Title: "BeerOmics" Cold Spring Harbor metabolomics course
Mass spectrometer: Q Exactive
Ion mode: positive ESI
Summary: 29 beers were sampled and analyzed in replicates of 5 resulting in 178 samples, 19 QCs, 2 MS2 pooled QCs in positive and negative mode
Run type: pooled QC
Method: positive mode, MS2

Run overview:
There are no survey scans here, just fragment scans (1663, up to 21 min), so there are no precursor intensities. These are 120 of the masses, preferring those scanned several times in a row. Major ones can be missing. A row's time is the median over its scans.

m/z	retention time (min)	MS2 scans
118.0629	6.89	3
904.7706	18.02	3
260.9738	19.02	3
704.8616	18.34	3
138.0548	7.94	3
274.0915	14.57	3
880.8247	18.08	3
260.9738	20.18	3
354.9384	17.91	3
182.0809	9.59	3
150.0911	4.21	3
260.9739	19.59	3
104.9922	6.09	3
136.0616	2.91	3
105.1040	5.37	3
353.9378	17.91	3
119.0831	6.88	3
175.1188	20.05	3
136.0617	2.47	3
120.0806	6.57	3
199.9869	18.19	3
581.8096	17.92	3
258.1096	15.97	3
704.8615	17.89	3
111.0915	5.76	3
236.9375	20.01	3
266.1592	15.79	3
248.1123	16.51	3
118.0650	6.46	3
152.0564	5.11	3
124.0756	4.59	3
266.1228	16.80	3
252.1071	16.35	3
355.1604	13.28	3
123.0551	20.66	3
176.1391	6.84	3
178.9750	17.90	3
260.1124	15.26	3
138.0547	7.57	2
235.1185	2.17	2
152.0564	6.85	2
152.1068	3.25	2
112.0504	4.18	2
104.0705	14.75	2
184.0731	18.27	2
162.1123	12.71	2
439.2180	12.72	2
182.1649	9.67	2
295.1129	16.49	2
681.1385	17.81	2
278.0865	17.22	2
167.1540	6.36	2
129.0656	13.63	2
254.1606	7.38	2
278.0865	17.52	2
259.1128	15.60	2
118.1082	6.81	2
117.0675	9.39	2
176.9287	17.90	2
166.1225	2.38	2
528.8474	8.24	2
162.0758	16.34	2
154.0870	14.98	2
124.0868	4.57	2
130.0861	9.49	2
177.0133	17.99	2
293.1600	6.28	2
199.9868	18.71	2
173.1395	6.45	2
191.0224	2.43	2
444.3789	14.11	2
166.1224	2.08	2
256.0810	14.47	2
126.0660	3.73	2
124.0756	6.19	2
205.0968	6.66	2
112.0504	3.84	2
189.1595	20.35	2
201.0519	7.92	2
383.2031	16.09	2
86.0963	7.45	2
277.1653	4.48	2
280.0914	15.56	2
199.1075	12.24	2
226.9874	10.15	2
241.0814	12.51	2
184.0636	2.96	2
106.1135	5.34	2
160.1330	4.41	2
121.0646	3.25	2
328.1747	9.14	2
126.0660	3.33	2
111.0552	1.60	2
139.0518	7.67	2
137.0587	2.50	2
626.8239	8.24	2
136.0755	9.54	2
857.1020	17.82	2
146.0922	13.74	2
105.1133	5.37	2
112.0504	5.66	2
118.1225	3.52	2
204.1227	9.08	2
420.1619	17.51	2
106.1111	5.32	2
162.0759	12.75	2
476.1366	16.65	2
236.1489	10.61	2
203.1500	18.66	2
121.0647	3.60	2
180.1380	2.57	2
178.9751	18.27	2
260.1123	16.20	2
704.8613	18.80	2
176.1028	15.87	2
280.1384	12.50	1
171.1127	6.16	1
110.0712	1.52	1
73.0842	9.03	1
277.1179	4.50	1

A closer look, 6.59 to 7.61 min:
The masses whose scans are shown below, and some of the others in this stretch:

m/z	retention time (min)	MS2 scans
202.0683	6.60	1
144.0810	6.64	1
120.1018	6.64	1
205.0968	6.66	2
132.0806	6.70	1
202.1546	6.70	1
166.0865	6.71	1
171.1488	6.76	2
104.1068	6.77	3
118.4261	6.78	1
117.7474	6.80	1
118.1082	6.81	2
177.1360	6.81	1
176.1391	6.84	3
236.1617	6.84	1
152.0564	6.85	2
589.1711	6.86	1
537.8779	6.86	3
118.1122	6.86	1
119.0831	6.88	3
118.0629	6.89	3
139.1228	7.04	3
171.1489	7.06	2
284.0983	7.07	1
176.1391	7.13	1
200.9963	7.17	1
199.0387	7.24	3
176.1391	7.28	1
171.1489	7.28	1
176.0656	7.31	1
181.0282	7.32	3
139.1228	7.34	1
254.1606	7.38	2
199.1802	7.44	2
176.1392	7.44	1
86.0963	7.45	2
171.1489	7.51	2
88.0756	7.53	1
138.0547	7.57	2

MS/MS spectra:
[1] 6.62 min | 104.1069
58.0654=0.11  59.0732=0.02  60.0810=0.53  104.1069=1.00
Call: [M]+ of C5H14NO; a weak lead is Choline, C[N+](C)(C)CCO or something close to it. (p = 0.62). Likely class: Organonitrogen compounds.
Candidates for C5H14NO [M]+, with the chance of each:
- Choline, C[N+](C)(C)CCO, p=0.47
- not listed, p=0.53
Assigned peaks:
- 104.1069 = precursor
- 60.0810 = C3H10N+ (loss of C2H4O)
- 58.0654 = C3H8N+ (loss of C2H6O)

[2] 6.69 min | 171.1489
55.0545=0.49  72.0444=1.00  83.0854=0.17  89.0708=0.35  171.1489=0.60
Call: Ion C9H19N2O+, likely [M+H]+ of C9H18N2O; structure open. (p = 0.98).
Candidates for C9H18N2O [M+H]+, with the chance of each:
- 3-Cyclohexyl-1,1-dimethylurea, CN(C)C(=O)NC1CCCCC1, p=0.26
- not listed, p=0.74
Assigned peaks:
- 171.1489 = precursor
- 89.0708 = C3H9N2O+ (loss of C6H10)
- 83.0854 = C6H11+ (loss of C3H8N2O)
- 72.0444 = C3H6NO+ (loss of C6H13N)
- 55.0545 = C4H7+

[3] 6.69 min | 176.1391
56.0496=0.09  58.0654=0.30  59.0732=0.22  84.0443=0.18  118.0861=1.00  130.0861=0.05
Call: Best ion formula, uncertain: C7H18N3O2+. (p = 0.84).
Assigned peaks:
- 130.0861 = C6H12NO2+ (loss of CH6N2)
- 118.0861 = C5H12NO2+ (loss of C2H6N2)
- 84.0443 = C4H6NO+
- 58.0654 = C3H8N+
- 56.0496 = C3H6N+

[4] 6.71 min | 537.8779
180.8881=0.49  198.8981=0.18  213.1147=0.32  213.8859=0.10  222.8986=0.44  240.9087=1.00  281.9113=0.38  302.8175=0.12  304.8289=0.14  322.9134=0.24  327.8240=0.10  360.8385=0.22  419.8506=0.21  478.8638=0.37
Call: Likely inorganic or metal-containing ion. (p = 0.80)

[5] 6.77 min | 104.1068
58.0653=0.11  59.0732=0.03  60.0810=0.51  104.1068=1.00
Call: [M]+ of C5H14NO; a weak lead is Choline, C[N+](C)(C)CCO or something close to it. (p = 0.62). Likely class: Organonitrogen compounds.
Candidates for C5H14NO [M]+, with the chance of each:
- Choline, C[N+](C)(C)CCO, p=0.47
- not listed, p=0.53
Assigned peaks:
- 104.1068 = precursor
- 60.0810 = C3H10N+ (loss of C2H4O)
- 58.0653 = C3H8N+ (loss of C2H6O)

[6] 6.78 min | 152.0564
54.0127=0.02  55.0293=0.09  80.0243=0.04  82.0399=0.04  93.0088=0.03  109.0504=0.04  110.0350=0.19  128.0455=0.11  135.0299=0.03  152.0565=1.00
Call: The ion is C5H6N5O+. (p = 1.00). Likely class: Imidazopyrimidines.
Assigned peaks:
- 152.0565 = precursor
- 135.0299 = C5H3N4O+ (loss of NH3)
- 110.0350 = C4H4N3O+ (loss of CH2N2)
- 109.0504 = C4H5N4+ (loss of HNCO)
- 93.0088 = C4HN2O+ (loss of CH5N3)
- 82.0399 = C3H4N3+ (loss of C2H2N2O)
- 80.0243 = C3H2N3+ (loss of C2H4N2O)
- 55.0293 = C2H3N2+ (loss of C3H3N3O)

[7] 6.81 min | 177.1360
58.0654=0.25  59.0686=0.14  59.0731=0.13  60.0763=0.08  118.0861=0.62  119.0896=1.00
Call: Fragments with one fitting formula: 118.0861 C5H12NO2+, 58.0654 C3H8N+. No confident formula. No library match.

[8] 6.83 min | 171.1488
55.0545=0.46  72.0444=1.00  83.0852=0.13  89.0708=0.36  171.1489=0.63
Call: Ion C9H19N2O+, likely [M+H]+ of C9H18N2O; structure open. (p = 0.98).
Candidates for C9H18N2O [M+H]+, with the chance of each:
- 3-Cyclohexyl-1,1-dimethylurea, CN(C)C(=O)NC1CCCCC1, p=0.26
- not listed, p=0.74
Assigned peaks:
- 171.1489 = precursor
- 89.0708 = C3H9N2O+ (loss of C6H10)
- 83.0852 = C6H11+ (loss of C3H8N2O)
- 72.0444 = C3H6NO+ (loss of C6H13N)
- 55.0545 = C4H7+

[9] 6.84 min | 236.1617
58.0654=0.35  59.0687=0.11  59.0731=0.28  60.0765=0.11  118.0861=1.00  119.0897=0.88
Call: Fragments with one fitting formula: 118.0861 C5H12NO2+, 58.0654 C3H8N+. No confident formula. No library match.

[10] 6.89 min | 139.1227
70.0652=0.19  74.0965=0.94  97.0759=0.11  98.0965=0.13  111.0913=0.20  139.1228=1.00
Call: The ion is C8H15N2+. (p = 0.99). Likely class: Organonitrogen compounds.
Candidates for C8H14N2 [M+H]+, with the chance of each:
- 3-(diethylamino)but-2-enenitrile, CCN(CC)C(C)=CC#N, p=0.32
- not listed, p=0.68
Assigned peaks:
- 139.1228 = precursor
- 111.0913 = C6H11N2+ (loss of C2H4)
- 98.0965 = C6H12N+ (loss of C2H3N)
- 97.0759 = C5H9N2+ (loss of C3H6)
- 74.0965 = C4H12N+ (loss of C4H3N)
- 70.0652 = C4H8N+ (loss of C4H7N)

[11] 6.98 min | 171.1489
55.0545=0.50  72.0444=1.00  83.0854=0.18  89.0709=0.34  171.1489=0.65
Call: Ion C9H19N2O+, likely [M+H]+ of C9H18N2O; structure open. (p = 0.98).
Candidates for C9H18N2O [M+H]+, with the chance of each:
- 3-Cyclohexyl-1,1-dimethylurea, CN(C)C(=O)NC1CCCCC1, p=0.26
- not listed, p=0.74
Assigned peaks:
- 171.1489 = precursor
- 89.0709 = C3H9N2O+ (loss of C6H10)
- 83.0854 = C6H11+ (loss of C3H8N2O)
- 72.0444 = C3H6NO+ (loss of C6H13N)
- 55.0545 = C4H7+

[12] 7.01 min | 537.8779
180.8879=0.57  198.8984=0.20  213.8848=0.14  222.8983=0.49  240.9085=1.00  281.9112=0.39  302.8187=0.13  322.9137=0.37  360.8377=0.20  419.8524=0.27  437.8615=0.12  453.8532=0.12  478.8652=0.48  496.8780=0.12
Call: Likely inorganic or metal-containing ion. (p = 0.80)

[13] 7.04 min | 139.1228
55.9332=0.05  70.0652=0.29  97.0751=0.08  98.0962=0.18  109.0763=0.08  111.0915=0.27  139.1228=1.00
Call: The ion is C8H15N2+. (p = 1.00).
Assigned peaks:
- 139.1228 = precursor
- 111.0915 = C6H11N2+ (loss of C2H4)
- 109.0763 = C6H9N2+ (loss of C2H6)
- 98.0962 = C6H12N+ (loss of C2H3N)
- 97.0751 = C5H9N2+ (loss of C3H6)
- 70.0652 = C4H8N+ (loss of C4H7N)

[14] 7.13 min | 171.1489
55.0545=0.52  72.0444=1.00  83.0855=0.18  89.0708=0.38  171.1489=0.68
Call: [M+H]+ of C9H18N2O, probably 3-Cyclohexyl-1,1-dimethylurea, CN(C)C(=O)NC1CCCCC1. (p = 0.71).
Candidates for C9H18N2O [M+H]+, with the chance of each:
- 3-Cyclohexyl-1,1-dimethylurea, CN(C)C(=O)NC1CCCCC1, p=0.71
- not listed, p=0.29
Assigned peaks:
- 171.1489 = precursor
- 89.0708 = C3H9N2O+ (loss of C6H10)
- 83.0855 = C6H11+ from *C1CCCCC1
- 72.0444 = C3H6NO+ (loss of C6H13N)
- 55.0545 = C4H7+

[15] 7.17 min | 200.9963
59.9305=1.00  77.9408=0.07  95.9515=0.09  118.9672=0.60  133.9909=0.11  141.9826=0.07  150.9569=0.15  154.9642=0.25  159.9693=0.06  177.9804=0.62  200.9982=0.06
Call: Likely inorganic or metal-containing ion. (p = 0.80)

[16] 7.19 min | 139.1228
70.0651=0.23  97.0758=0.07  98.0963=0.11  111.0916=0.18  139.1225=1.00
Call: The ion is C8H15N2+. (p = 1.00).
Assigned peaks:
- 139.1225 = precursor
- 111.0916 = C6H11N2+ (loss of C2H4)
- 98.0963 = C6H12N+ (loss of C2H3N)
- 97.0758 = C5H9N2+ (loss of C3H6)
- 70.0651 = C4H8N+ (loss of C4H7N)

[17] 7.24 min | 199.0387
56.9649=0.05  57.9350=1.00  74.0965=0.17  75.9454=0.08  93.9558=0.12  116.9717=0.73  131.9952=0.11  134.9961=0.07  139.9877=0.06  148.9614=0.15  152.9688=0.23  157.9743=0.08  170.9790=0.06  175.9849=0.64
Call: Likely inorganic or metal-containing ion. (p = 0.80)

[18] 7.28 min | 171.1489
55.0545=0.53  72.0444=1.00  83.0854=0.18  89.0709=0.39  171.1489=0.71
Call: Ion C9H19N2O+, likely [M+H]+ of C9H18N2O; structure open. (p = 0.98).
Candidates for C9H18N2O [M+H]+, with the chance of each:
- 3-Cyclohexyl-1,1-dimethylurea, CN(C)C(=O)NC1CCCCC1, p=0.26
- not listed, p=0.74
Assigned peaks:
- 171.1489 = precursor
- 89.0709 = C3H9N2O+ (loss of C6H10)
- 83.0854 = C6H11+ (loss of C3H8N2O)
- 72.0444 = C3H6NO+ (loss of C6H13N)
- 55.0545 = C4H7+

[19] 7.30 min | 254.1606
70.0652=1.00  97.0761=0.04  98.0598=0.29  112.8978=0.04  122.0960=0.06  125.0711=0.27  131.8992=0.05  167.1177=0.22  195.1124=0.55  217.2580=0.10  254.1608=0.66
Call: [M+H]+ of C11H19N5O2; a weak lead is Verpacamide A, NC(N)=NCCCC1NC(=O)C2CCCN2C1=O or something close to it. (p = 0.67). Likely class: Carboxylic acids and derivatives.
Assigned peaks:
- 254.1608 = precursor
- 195.1124 = C10H15N2O2+ (loss of CH5N3)
- 167.1177 = C9H15N2O+ (loss of C2H5N3O)
- 125.0711 = C6H9N2O+
- 122.0960 = C8H12N+
- 98.0598 = C5H8NO+
- 97.0761 = C5H9N2+
- 70.0652 = C4H8N+

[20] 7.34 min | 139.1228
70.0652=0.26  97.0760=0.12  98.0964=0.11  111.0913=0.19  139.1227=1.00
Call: The ion is C8H15N2+. (p = 1.00).
Assigned peaks:
- 139.1227 = precursor
- 111.0913 = C6H11N2+ (loss of C2H4)
- 98.0964 = C6H12N+ (loss of C2H3N)
- 97.0760 = C5H9N2+ (loss of C3H6)
- 70.0652 = C4H8N+ (loss of C4H7N)

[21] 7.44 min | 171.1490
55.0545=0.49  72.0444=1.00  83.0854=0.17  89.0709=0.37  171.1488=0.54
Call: Ion C9H19N2O+, likely [M+H]+ of C9H18N2O; structure open. (p = 0.98).
Candidates for C9H18N2O [M+H]+, with the chance of each:
- 3-Cyclohexyl-1,1-dimethylurea, CN(C)C(=O)NC1CCCCC1, p=0.26
- not listed, p=0.74
Assigned peaks:
- 171.1488 = precursor
- 89.0709 = C3H9N2O+ (loss of C6H10)
- 83.0854 = C6H11+ (loss of C3H8N2O)
- 72.0444 = C3H6NO+ (loss of C6H13N)
- 55.0545 = C4H7+

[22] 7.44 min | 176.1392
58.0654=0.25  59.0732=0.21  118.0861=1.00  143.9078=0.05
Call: Best ion formula, uncertain: C7H18N3O2+. (p = 0.84).
Assigned peaks:
- 118.0861 = C5H12NO2+ (loss of C2H6N2)
- 58.0654 = C3H8N+

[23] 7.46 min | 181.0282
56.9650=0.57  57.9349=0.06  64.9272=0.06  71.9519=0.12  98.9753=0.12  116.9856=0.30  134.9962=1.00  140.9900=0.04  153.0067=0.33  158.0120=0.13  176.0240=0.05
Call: Likely calcium adduct ion: CaC6H9N2O2+. (p = 0.56)

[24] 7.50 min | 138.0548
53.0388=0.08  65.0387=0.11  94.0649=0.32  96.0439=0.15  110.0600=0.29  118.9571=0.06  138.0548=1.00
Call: The ion is C7H8NO2+. (p = 1.00). Likely class: Pyridines and derivatives.
Assigned peaks:
- 138.0548 = precursor
- 110.0600 = C6H8NO+ (loss of CO)
- 96.0439 = C5H6NO+ (loss of C2H2O)
- 94.0649 = C6H8N+ (loss of CO2)
- 65.0387 = C5H5+ (loss of C2H3NO2)
- 53.0388 = C4H5+ (loss of C3H3NO2)

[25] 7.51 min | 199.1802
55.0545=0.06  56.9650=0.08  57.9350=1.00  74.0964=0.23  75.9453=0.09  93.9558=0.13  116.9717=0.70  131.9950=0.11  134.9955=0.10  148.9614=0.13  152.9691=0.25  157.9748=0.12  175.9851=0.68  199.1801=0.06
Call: Best ion formula, uncertain: C11H23N2O+. This spectrum alone may not be enough to confirm it. Much of the strong signal is not assigned to this ion.

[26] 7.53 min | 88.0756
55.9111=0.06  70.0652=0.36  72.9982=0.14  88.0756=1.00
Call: Ion C4H10NO+, likely [M+H]+ of C4H9NO; structure open. (p = 0.98).
Candidates for C4H9NO [M+H]+, with the chance of each:
- 2-(1-Aziridinyl)ethanol, OCCN1CC1, p=0.26
- 1-aminocyclobutan-1-ol, NC1(O)CCC1, p=0.06
- 2-aminobut-3-en-2-ol, C=CC(C)(N)O, p=0.03
- not listed, p=0.65
Assigned peaks:
- 88.0756 = precursor
- 70.0652 = C4H8N+ (loss of H2O)

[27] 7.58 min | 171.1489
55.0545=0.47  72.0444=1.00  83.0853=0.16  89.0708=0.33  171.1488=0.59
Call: Ion C9H19N2O+, likely [M+H]+ of C9H18N2O; structure open. (p = 0.98).
Candidates for C9H18N2O [M+H]+, with the chance of each:
- 3-Cyclohexyl-1,1-dimethylurea, CN(C)C(=O)NC1CCCCC1, p=0.26
- not listed, p=0.74
Assigned peaks:
- 171.1488 = precursor
- 89.0708 = C3H9N2O+ (loss of C6H10)
- 83.0853 = C6H11+ (loss of C3H8N2O)
- 72.0444 = C3H6NO+ (loss of C6H13N)
- 55.0545 = C4H7+

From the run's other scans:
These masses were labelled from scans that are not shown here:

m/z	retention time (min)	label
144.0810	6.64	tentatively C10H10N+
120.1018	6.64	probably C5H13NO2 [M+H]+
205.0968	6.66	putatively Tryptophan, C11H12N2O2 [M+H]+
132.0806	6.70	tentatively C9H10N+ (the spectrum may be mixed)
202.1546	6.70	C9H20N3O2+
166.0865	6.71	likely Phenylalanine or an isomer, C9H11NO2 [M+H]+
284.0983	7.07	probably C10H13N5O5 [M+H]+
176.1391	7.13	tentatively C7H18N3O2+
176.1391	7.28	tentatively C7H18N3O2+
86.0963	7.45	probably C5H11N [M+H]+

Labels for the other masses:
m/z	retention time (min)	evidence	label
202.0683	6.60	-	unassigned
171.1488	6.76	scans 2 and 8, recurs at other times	probably C9H18N2O [M+H]+ (perhaps background, or a peak's tail)
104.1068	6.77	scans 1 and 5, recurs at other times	tentatively Choline or an isomer, C5H14NO [M]+ (perhaps background, or a peak's tail)
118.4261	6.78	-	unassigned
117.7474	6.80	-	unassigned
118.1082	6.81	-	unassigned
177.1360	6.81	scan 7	unassigned
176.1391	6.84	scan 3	tentatively C7H18N3O2+
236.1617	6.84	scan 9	unassigned
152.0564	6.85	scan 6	C5H6N5O+
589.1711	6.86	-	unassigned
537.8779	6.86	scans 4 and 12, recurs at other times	probably an inorganic or metal-containing ion (perhaps background, or a peak's tail)
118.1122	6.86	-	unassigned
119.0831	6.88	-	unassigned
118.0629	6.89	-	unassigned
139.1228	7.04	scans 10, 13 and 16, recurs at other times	C8H15N2+ (perhaps background, or a peak's tail)
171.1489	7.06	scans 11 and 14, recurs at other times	likely 3-Cyclohexyl-1,1-dimethylurea, C9H18N2O [M+H]+ (perhaps background, or a peak's tail)
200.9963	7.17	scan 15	probably an inorganic or metal-containing ion
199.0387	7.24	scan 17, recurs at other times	probably an inorganic or metal-containing ion (perhaps background, or a peak's tail)
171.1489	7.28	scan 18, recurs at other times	probably C9H18N2O [M+H]+ (perhaps background, or a peak's tail)
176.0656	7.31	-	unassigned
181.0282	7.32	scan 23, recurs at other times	probably a calcium adduct ion (perhaps background, or a peak's tail)
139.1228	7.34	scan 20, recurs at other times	C8H15N2+ (perhaps background, or a peak's tail)
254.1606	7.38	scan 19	tentatively Verpacamide A or an isomer, C11H19N5O2 [M+H]+
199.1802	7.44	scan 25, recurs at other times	tentatively C11H23N2O+ (the spectrum may be mixed) (perhaps background, or a peak's tail)
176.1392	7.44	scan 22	tentatively C7H18N3O2+
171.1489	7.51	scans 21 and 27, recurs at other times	probably C9H18N2O [M+H]+ (perhaps background, or a peak's tail)
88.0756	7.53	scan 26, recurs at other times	probably C4H9NO [M+H]+ (perhaps background, or a peak's tail)
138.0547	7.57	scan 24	C7H8NO2+